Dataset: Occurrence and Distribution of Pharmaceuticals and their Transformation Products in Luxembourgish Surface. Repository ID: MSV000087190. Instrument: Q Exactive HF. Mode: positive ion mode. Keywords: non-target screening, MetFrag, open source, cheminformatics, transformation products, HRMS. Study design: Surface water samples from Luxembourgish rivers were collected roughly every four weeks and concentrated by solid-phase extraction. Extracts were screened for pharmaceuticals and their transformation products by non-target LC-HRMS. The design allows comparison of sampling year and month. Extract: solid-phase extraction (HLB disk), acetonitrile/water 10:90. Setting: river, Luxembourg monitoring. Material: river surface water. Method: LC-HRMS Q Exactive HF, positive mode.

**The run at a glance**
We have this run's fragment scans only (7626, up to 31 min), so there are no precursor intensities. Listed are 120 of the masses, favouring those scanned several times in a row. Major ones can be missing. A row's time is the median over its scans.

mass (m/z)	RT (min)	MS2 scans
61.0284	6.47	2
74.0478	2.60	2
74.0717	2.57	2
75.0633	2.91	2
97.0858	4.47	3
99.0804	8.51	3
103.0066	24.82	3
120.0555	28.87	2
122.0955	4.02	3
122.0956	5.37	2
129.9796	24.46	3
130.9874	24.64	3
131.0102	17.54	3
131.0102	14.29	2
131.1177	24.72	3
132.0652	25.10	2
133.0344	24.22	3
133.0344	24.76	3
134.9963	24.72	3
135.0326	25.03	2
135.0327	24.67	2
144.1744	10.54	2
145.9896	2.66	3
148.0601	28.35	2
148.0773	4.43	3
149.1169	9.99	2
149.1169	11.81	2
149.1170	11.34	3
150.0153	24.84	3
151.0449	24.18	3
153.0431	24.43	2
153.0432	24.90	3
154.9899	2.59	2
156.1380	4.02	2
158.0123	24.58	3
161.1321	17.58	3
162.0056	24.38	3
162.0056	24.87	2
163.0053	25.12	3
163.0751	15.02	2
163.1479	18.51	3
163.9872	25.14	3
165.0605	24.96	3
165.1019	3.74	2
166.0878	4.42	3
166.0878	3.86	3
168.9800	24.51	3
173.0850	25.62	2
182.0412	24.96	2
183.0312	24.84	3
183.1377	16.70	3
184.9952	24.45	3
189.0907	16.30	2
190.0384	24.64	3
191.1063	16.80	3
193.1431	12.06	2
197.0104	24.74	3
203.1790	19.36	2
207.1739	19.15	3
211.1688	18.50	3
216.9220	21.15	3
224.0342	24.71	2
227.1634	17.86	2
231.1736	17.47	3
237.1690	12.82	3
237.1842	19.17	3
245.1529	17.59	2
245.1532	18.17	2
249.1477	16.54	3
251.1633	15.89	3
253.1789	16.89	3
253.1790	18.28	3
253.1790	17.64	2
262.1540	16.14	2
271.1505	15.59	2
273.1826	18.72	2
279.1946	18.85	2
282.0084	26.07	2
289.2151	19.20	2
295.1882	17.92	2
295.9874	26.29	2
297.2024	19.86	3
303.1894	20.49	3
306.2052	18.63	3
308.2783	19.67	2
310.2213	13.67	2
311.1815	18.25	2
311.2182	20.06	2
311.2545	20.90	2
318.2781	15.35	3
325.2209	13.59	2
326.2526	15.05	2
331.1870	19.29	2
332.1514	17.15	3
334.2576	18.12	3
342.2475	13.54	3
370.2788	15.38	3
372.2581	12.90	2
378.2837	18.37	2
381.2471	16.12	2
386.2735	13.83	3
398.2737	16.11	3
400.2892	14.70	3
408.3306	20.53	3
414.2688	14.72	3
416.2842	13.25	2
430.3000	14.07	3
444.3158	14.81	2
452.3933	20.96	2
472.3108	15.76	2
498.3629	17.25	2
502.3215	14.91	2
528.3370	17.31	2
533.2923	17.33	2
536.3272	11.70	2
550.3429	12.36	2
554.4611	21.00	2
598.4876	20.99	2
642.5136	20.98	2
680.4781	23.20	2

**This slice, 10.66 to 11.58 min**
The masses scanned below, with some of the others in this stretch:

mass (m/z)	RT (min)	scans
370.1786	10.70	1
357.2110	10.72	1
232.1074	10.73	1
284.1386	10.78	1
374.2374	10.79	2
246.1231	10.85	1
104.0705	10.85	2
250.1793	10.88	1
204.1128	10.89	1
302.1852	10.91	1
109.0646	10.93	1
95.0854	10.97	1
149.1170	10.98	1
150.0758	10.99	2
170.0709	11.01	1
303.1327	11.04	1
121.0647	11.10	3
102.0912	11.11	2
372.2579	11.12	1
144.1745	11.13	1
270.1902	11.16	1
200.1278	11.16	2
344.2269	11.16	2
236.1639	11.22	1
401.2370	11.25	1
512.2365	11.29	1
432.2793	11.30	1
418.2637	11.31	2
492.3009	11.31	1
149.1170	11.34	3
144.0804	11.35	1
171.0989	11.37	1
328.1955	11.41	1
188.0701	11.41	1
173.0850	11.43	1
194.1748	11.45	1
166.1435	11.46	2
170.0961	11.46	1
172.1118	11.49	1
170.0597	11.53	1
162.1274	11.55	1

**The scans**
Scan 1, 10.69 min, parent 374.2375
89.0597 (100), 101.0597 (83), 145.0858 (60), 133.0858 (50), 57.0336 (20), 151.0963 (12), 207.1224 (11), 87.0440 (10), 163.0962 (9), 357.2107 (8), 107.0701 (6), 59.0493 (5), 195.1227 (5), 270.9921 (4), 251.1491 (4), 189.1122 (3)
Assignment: [M+NH4]+ of C15H32O9; a weak lead is 1,3-bis[2-[2-(2-hydroxyethoxy)ethoxy]ethoxy]propan-2-ol, OCCOCCOCCOCC(O)COCCOCCOCCO or something close to it. (p = 0.51). Likely class: Glycerolipids.
Candidates for C15H32O9 [M+NH4]+, with the chance of each: 1,3-bis[2-[2-(2-hydroxyethoxy)ethoxy]ethoxy]propan-2-ol, OCCOCCOCCOCC(O)COCCOCCOCCO 32%; OCCOCCOCC(COCCOCCO)OCCOCCO 7%; OCCOCCOCCOCCOCCOCCOCC(O)CO 4%; other 57%
Peak formulas, by exact mass: 57.0336 C3H5O+; 59.0493 C3H7O+; 87.0440 C4H7O2+; 89.0597 C4H9O2+; 101.0597 C5H9O2+; 107.0701 C4H11O3+; 133.0858 C6H13O3+; 145.0858 C7H13O3+; 151.0963 C6H15O4+; 163.0962 C7H15O4+; 195.1227 C8H19O5+ (C7H17NO4 lost); 357.2107 C15H33O9+ (NH3 lost)

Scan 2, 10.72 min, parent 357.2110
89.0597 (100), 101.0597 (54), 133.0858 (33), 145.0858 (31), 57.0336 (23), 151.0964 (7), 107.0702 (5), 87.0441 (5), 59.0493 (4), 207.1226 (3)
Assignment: Appears at about the same time as scan 1, and together they fit one molecule, C15H32O9, as [M+NH4]+ there and [M+H]+ here. So this ion is probably C15H33O9+.
Candidates for C15H32O9 [M+H]+, with the chance of each: 1,3-bis[2-[2-(2-hydroxyethoxy)ethoxy]ethoxy]propan-2-ol, OCCOCCOCCOCC(O)COCCOCCOCCO 10%; OCCOCCOCCOCCOCC(O)COCCOCCO (in silico) 7%; other 83%
Peak formulas, by exact mass: 57.0336 C3H5O+; 87.0441 C4H7O2+; 89.0597 C4H9O2+; 101.0597 C5H9O2+; 107.0702 C4H11O3+; 133.0858 C6H13O3+; 145.0858 C7H13O3+; 151.0964 C6H15O4+

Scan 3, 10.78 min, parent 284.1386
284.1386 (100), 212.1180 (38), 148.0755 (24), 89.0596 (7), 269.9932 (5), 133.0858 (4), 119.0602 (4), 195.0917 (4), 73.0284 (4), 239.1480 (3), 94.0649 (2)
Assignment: Ion formula C16H18N3O2+; adduct and structure open. (p = 0.99).
Peak formulas, by exact mass: 73.0284 C3H5O2+; 94.0649 C6H8N+ (C10H10N2O2 lost); 119.0602 C7H7N2+ (C9H11NO2 lost); 148.0755 C9H10NO+ (C7H8N2O lost); 195.0917 C13H11N2+ (C3H7NO2 lost); 212.1180 C13H14N3+ (C3H4O2 lost); 284.1386 C16H18N3O2+ (precursor)

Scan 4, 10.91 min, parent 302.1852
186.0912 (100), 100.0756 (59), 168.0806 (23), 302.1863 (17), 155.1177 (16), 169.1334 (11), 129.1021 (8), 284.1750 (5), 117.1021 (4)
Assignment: Ion C17H24N3O2+, likely [M+H]+ of C17H23N3O2; structure open. (p = 0.83).
Peak formulas, by exact mass: 100.0756 C5H10NO+; 117.1021 C5H13N2O+ (C12H11NO lost); 129.1021 C6H13N2O+ (C11H11NO lost); 155.1177 C8H15N2O+ (C9H9NO lost); 168.0806 C12H10N+ (C5H14N2O2 lost); 169.1334 C9H17N2O+ (C8H7NO lost); 186.0912 C12H12NO+ (C5H12N2O lost); 284.1750 C17H22N3O+ (H2O lost); 302.1863 C17H24N3O2+ (precursor)

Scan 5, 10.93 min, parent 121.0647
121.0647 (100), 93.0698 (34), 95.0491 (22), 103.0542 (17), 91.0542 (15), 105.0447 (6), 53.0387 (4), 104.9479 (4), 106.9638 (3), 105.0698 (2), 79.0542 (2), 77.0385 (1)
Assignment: Ion formula C8H9O+; adduct and structure open. (p = 1.00).
Peak formulas, by exact mass: 53.0387 C4H5+ (C4H4O lost); 79.0542 C6H7+ (C2H2O lost); 91.0542 C7H7+ (CH2O lost); 93.0698 C7H9+ (CO lost); 95.0491 C6H7O+ (C2H2 lost); 103.0542 C8H7+ (H2O lost); 121.0647 C8H9O+ (precursor)

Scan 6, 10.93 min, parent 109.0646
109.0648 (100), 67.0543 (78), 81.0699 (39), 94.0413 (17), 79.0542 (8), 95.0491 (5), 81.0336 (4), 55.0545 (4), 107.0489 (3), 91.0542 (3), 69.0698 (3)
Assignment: Ion formula C7H9O+; adduct and structure open. (p = 1.00).
Peak formulas, by exact mass: 55.0545 C4H7+ (C3H2O lost); 67.0543 C5H7+ (C2H2O lost); 79.0542 C6H7+ (CH2O lost); 81.0336 C5H5O+ (C2H4 lost); 81.0699 C6H9+ (CO lost); 94.0413 C6H6O+•; 95.0491 C6H7O+ (CH2 lost); 109.0648 C7H9O+ (precursor)

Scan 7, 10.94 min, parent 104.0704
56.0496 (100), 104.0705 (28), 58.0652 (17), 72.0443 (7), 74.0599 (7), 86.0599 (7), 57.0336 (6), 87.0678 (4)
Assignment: Ion formula C4H10NO2+; adduct and structure open. (p = 1.00).
Peak formulas, by exact mass: 56.0496 C3H6N+ (CH4O2 lost); 57.0336 C3H5O+ (CH5NO lost); 58.0652 C3H8N+ (CH2O2 lost); 72.0443 C3H6NO+ (CH4O lost); 74.0599 C3H8NO+ (CH2O lost); 86.0599 C4H8NO+ (H2O lost); 104.0705 C4H10NO2+ (precursor)

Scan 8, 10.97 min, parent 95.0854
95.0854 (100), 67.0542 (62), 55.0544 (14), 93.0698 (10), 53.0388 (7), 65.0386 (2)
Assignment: Ion formula C7H11+; adduct and structure open. (p = 1.00).
Candidates for C7H12O [M+H-H2O]+, with the chance of each: 2E,4Z-Heptadien-1-ol, CCC=CC=CCO 11%; other 89%
Peak formulas, by exact mass: 53.0388 C4H5+ (C3H6 lost); 55.0544 C4H7+ (C3H4 lost); 67.0542 C5H7+ (C2H4 lost); 95.0854 C7H11+ (precursor)

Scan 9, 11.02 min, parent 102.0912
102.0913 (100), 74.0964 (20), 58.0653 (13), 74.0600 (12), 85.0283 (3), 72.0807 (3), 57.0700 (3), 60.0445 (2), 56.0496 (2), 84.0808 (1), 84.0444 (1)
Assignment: Ion formula C5H12NO+; adduct and structure open. (p = 1.00).
Peak formulas, by exact mass: 56.0496 C3H6N+ (C2H6O lost); 57.0700 C4H9+ (CH3NO lost); 58.0653 C3H8N+ (C2H4O lost); 60.0445 C2H6NO+ (C3H6 lost); 72.0807 C4H10N+ (CH2O lost); 74.0600 C3H8NO+ (C2H4 lost); 74.0964 C4H12N+ (CO lost); 84.0808 C5H10N+ (H2O lost); 102.0913 C5H12NO+ (precursor)

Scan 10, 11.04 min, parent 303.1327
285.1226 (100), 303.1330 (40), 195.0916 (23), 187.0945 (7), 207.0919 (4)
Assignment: Ion formula C16H19N2O4+; adduct and structure open. (p = 0.99).
Candidates for C16H18N2O4 [M+H]+, with the chance of each: Aspergillspin B, OCC(O)C(O)CC(O)c1nccc2c1[nH]c1ccccc12 39%; other 61%
Peak formulas, by exact mass: 195.0916 C13H11N2+ (C3H8O4 lost); 285.1226 C16H17N2O3+ (H2O lost); 303.1330 C16H19N2O4+ (precursor)

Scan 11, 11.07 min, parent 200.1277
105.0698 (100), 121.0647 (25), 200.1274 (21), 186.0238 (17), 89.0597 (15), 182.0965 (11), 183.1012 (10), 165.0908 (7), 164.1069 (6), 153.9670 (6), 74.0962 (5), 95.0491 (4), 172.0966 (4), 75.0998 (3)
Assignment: Ion formula C10H18NO3+; adduct and structure open. (p = 0.98).
Peak formulas, by exact mass: 74.0962 C4H12N+ (C6H6O3 lost); 89.0597 C4H9O2+ (C6H9NO lost); 95.0491 C6H7O+ (C4H11NO2 lost); 105.0698 C8H9+; 121.0647 C8H9O+; 164.1069 C10H14NO+ (2 H2O lost); 165.0908 C10H13O2+ (H2O + NH3 lost); 183.1012 C10H15O3+ (NH3 lost); 200.1274 C10H18NO3+ (precursor)

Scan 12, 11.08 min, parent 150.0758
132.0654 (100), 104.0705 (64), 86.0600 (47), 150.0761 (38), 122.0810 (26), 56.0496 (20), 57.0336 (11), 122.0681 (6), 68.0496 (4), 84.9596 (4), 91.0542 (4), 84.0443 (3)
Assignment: Ion C5H12NO4+, likely [M+H]+ of C5H11NO4; structure open. (p = 0.99). Likely class: Carboxylic acids and derivatives.
Candidates for C5H11NO4 [M+H]+, with the chance of each: N-[1,3-dihydroxy-2-(hydroxymethyl)propan-2-yl]formamide, O=CNC(CO)(CO)CO 48%; N-(2,3,4-trihydroxybutyl)formamide, O=CNCC(O)C(O)CO 10%; other 42%
Peak formulas, by exact mass: 56.0496 C3H6N+ (C2H6O4 lost); 57.0336 C3H5O+ (C2H7NO3 lost); 68.0496 C4H6N+; 86.0600 C4H8NO+ (CH2O2 + H2O lost); 104.0705 C4H10NO2+ (CH2O2 lost); 122.0810 C4H12NO3+ (CO lost); 132.0654 C5H10NO3+ (H2O lost); 150.0761 C5H12NO4+ (precursor)

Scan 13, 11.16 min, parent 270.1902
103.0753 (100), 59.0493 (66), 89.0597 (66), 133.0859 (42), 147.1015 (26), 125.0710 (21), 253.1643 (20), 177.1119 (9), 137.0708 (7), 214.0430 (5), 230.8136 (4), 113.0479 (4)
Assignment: Best structure, with high confidence: 2,5,8,11,14-Pentaoxahexadecan-16-ol, COCCOCCOCCOCCOCCO (C11H24O6, [M+NH4]+). (p = 0.91). Likely class: Organooxygen compounds.
Candidates for C11H24O6 [M+NH4]+, with the chance of each: 2,5,8,11,14-Pentaoxahexadecan-16-ol, COCCOCCOCCOCCOCCO 91%; other 9%
Peak formulas, by exact mass: 59.0493 C3H7O+; 89.0597 C4H9O2+; 103.0753 C5H11O2+ (piece *CCOCCOC); 133.0859 C6H13O3+; 147.1015 C7H15O3+ (piece *CCOCCOCCOC); 177.1119 C8H17O4+; 253.1643 C11H25O6+ (NH3 lost)

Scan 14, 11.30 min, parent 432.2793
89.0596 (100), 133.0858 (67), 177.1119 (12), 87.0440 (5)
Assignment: [M+NH4]+ of C18H38O10: Nonaethylene glycol, OCCOCCOCCOCCOCCOCCOCCOCCOCCO, or an isomer much like it. (p = 0.93). Likely class: Organooxygen compounds.
Candidates for C18H38O10 [M+NH4]+, with the chance of each: Nonaethylene glycol, OCCOCCOCCOCCOCCOCCOCCOCCOCCO 44%; other 56%
Peak formulas, by exact mass: 87.0440 C4H7O2+; 89.0596 C4H9O2+; 133.0858 C6H13O3+; 177.1119 C8H17O4+

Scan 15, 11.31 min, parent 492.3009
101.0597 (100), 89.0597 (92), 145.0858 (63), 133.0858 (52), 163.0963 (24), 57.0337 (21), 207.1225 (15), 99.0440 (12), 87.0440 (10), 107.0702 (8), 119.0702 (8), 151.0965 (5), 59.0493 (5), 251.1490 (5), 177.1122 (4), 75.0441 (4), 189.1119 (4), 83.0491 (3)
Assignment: Ion C20H46NO12+, likely [M+NH4]+ of C20H42O12; structure open. (p = 0.99).
Candidates for C20H42O12 [M+NH4]+, with the chance of each: OCCOCCOCCOCC(O)COCCOCC(O)COCCOCCOCCO (in silico) 14%; other 86%
Peak formulas, by exact mass: 57.0337 C3H5O+; 59.0493 C3H7O+; 75.0441 C3H7O2+; 87.0440 C4H7O2+; 89.0597 C4H9O2+; 99.0440 C5H7O2+; 101.0597 C5H9O2+; 107.0702 C4H11O3+; 119.0702 C5H11O3+; 133.0858 C6H13O3+; 145.0858 C7H13O3+; 151.0965 C6H15O4+; 163.0963 C7H15O4+; 177.1122 C8H17O4+; 207.1225 C9H19O5+; 251.1490 C11H23O6+

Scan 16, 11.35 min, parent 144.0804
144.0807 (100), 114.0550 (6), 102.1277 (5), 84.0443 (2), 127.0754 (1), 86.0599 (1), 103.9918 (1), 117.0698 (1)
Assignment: Mass differences fit HCN to 117.0698. By mass alone: 117.0698 C9H9+.

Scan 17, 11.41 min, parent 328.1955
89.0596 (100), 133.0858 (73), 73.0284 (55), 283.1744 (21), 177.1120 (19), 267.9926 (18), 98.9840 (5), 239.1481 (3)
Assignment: Likely O=COCCOCCOCCOCCOCCOCCO (C13H26O8, [M+NH4]+). (p = 0.74). Likely class: Carboxylic acids and derivatives.
Candidates for C13H26O8 [M+NH4]+, with the chance of each: O=COCCOCCOCCOCCOCCOCCO 74%; other 26%
Peak formulas, by exact mass: 73.0284 C3H5O2+; 89.0596 C4H9O2+ (piece *CCOCCO); 133.0858 C6H13O3+ (piece *CCOCCOCCO); 177.1120 C8H17O4+ (piece *CCOCCOCCOCCO); 283.1744 C12H27O7+ (CH3NO lost)

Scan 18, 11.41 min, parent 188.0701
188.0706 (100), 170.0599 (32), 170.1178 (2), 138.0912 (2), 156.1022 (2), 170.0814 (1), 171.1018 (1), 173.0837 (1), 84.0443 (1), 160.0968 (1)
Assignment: Ion formula C11H10NO2+; adduct and structure open. (p = 0.94).
Peak formulas, by exact mass: 170.0599 C11H8NO+ (H2O lost); 188.0706 C11H10NO2+ (precursor)

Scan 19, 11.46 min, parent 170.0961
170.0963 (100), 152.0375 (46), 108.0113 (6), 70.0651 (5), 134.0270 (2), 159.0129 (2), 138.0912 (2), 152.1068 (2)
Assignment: Probably not a sample metabolite as such: calcium adduct ion, CaC6H16N3+. (p = 0.72)

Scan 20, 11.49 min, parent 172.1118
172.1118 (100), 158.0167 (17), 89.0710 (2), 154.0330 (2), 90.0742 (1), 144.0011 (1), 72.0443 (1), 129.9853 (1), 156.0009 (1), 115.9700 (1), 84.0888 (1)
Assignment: No annotation.

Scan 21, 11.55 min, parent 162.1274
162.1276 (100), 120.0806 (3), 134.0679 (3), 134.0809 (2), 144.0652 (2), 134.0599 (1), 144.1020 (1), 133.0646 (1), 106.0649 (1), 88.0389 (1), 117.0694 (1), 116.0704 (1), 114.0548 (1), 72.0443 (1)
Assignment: Best ion formula, uncertain: C11H16N+.

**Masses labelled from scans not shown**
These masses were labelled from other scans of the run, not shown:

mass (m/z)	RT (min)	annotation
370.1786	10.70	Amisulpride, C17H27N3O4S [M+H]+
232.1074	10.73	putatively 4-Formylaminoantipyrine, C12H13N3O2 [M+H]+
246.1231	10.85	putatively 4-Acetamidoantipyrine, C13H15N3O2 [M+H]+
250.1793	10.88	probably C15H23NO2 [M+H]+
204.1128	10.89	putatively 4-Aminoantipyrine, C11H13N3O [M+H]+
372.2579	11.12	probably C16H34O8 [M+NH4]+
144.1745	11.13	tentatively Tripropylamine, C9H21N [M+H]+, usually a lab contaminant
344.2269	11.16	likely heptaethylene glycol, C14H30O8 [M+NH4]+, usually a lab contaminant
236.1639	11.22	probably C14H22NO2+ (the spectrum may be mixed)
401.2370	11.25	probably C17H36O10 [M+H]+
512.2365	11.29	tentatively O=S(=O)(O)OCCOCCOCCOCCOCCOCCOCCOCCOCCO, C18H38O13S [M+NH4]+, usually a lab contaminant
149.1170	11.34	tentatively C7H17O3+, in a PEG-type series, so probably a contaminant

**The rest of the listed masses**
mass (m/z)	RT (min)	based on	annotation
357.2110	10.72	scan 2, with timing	probably [M+H]+ of the molecule that gives 374.2374 (C15H32O9), usually a lab contaminant
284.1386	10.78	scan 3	C16H18N3O2+
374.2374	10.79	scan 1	tentatively 1,3-bis[2-[2-(2-hydroxyethoxy)ethoxy]ethoxy]propan-2-ol or an isomer, C15H32O9 [M+NH4]+, usually a lab contaminant
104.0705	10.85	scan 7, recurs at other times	C4H10NO2+ (perhaps background, or a peak's tail)
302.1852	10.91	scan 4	probably C17H23N3O2 [M+H]+
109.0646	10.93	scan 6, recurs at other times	C7H9O+ (perhaps background, or a peak's tail)
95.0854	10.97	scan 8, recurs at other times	C7H11+ (perhaps background, or a peak's tail)
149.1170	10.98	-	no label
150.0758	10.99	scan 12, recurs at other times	probably C5H11NO4 [M+H]+ (perhaps background, or a peak's tail)
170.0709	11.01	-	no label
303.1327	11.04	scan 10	C16H19N2O4+
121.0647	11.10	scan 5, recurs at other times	C8H9O+ (perhaps background, or a peak's tail)
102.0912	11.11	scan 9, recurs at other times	C5H12NO+ (perhaps background, or a peak's tail)
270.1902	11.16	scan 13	2,5,8,11,14-Pentaoxahexadecan-16-ol, C11H24O6 [M+NH4]+, usually a lab contaminant
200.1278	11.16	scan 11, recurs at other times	C10H18NO3+ (perhaps background, or a peak's tail)
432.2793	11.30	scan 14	Nonaethylene glycol or an isomer, C18H38O10 [M+NH4]+, usually a lab contaminant
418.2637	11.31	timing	probably [M+NH4]+ of the molecule that gives 401.2370 (C17H36O10)
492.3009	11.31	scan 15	probably C20H42O12 [M+NH4]+, in a PEG-type series, so probably a contaminant
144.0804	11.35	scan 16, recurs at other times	no label (perhaps background, or a peak's tail)
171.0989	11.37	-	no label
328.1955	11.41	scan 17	likely O=COCCOCCOCCOCCOCCOCCO, C13H26O8 [M+NH4]+, usually a lab contaminant
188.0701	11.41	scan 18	C11H10NO2+
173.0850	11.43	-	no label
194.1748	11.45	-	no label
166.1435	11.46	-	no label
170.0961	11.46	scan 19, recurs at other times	probably a calcium adduct ion (perhaps background, or a peak's tail)
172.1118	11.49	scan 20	no label
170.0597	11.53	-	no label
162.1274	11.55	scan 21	tentatively C11H16N+

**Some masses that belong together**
- At 10.79 min, 2 masses probably come from one molecule, tentatively 1,3-bis[2-[2-(2-hydroxyethoxy)ethoxy]ethoxy]propan-2-ol or an isomer (C15H32O9), usually a lab contaminant: 374.2374 [M+NH4]+ and 357.2110 [M+H]+.
- At 11.25 min, 2 masses probably come from one molecule, C17H36O10: 401.2370 [M+H]+ and 418.2637 [M+NH4]+.